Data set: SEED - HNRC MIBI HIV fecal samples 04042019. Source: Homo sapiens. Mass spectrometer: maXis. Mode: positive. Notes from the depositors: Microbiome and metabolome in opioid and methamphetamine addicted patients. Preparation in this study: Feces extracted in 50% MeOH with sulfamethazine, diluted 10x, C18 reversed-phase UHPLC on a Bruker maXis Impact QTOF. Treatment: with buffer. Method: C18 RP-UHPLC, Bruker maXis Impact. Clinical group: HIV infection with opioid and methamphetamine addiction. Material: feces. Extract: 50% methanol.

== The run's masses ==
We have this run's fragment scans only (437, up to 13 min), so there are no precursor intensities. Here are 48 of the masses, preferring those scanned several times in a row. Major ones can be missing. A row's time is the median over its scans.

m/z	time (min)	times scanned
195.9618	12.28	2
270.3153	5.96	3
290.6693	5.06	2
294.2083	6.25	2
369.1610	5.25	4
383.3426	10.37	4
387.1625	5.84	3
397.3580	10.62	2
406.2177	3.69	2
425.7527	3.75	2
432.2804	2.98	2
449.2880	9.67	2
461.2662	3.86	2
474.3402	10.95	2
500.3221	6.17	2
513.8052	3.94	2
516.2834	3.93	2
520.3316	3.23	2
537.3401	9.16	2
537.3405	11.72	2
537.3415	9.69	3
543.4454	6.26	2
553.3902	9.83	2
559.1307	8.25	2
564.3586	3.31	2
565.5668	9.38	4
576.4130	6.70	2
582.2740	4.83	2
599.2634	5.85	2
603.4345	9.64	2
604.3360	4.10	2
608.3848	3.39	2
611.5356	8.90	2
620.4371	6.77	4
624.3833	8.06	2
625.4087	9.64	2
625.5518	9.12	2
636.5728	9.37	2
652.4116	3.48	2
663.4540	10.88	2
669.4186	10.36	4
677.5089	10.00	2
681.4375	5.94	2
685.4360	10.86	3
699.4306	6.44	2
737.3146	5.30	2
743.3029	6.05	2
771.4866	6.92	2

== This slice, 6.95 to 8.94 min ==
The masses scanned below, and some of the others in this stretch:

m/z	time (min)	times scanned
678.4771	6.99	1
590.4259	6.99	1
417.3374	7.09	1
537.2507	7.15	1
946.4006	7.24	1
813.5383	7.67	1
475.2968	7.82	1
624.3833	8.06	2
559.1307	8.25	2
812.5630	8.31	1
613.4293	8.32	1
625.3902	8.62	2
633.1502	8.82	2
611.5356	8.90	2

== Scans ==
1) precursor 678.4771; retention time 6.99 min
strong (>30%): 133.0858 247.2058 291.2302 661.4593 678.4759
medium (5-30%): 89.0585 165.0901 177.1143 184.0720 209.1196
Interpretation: Tentative composition C35H68NO11+. Confidence 0.78.
Assigned peaks:
89.0585 = C4H9O2+
133.0858 = C6H13O3+
165.0901 = C10H13O2+
177.1143 = C11H15NO+•
209.1196 = C15H15N+•
247.2058 = C17H27O+
291.2302 = C19H31O2+
678.4759 = C35H68NO11+ precursor

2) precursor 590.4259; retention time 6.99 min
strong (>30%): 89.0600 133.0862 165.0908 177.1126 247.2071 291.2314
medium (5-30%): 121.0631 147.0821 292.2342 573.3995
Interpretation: Tentatively CCCCCCCCCc1ccc(OCCOCCOCCOCCOCCOCCOCCOCCO)cc1 or a related isomer (C31H56O9, [M+NH4]+). A better scan would help confirm this. Confidence 0.51.
Chance of each structure for C31H56O9 [M+NH4]+:
CCCCCCCCCc1ccc(OCCOCCOCCOCCOCCOCCOCCOCCO)cc1: 0.27
CCCCCCC(C)(C)c1ccc(OCCOCCOCCOCCOCCOCCOCCOCCO)cc1: 0.18
other: 0.55
Assigned peaks:
165.0908 = C10H13O2+
291.2314 = C19H31O2+
573.3995 = C31H57O9+ (NH3 lost)

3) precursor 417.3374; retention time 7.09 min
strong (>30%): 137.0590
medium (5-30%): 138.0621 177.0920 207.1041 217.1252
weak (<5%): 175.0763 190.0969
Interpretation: Tentative composition C27H45O3+. A better scan would help confirm this. Confidence 0.73.
Assigned peaks:
137.0590 = C8H9O2+

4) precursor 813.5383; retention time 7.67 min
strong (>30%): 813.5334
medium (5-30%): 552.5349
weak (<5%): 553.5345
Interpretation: Tentative composition C42H78NaO13+. Another ion of the same compound would help confirm this.

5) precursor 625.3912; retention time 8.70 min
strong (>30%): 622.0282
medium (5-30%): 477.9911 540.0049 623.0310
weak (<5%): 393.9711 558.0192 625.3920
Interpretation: Composition C32H58NaO10+; not identified further. Another ion of the same compound would help confirm this. Some main peaks are unassigned, so the spectrum may be mixed.

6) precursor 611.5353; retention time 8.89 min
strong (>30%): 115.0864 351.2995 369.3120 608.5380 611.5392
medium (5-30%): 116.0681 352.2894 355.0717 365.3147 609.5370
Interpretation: Tentative composition C36H71N2O5+. The call may need more than this one scan. Confidence 0.68.
Chance of each structure for C36H70N2O5 [M+H]+:
CCCCCCCCCCCCCCCC(=O)OC(CCCCCCC)CCCCCCC(=O)NC(CCCN)C(=O)O: 0.06
CCCCCCCCCCCCCCCC(=O)OC(CCCCCCCCCCCC)CC(=O)NC(CCCN)C(=O)O (in silico): 0.04
other: 0.90
Assigned peaks:
115.0864 = C5H11N2O+
351.2995 = C21H39N2O2+
365.3147 = C22H41N2O2+

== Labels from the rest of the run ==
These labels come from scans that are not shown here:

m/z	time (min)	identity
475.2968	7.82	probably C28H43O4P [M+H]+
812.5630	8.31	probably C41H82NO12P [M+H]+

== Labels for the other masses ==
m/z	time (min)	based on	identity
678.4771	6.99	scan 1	tentatively C35H68NO11+
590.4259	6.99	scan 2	tentatively CCCCCCCCCc1ccc(OCCOCCOCCOCCOCCOCCOCCOCCO)cc1 or an isomer, C31H56O9 [M+NH4]+, usually a lab contaminant
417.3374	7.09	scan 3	tentatively C27H45O3+
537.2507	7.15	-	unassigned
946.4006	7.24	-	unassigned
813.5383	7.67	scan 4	tentatively C42H78NaO13+
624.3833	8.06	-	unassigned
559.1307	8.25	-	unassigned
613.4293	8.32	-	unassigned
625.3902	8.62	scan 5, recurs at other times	probably C32H58NaO10+ (the spectrum may be mixed) (perhaps background, or a peak's tail)
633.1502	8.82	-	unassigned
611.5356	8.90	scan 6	tentatively C36H71N2O5+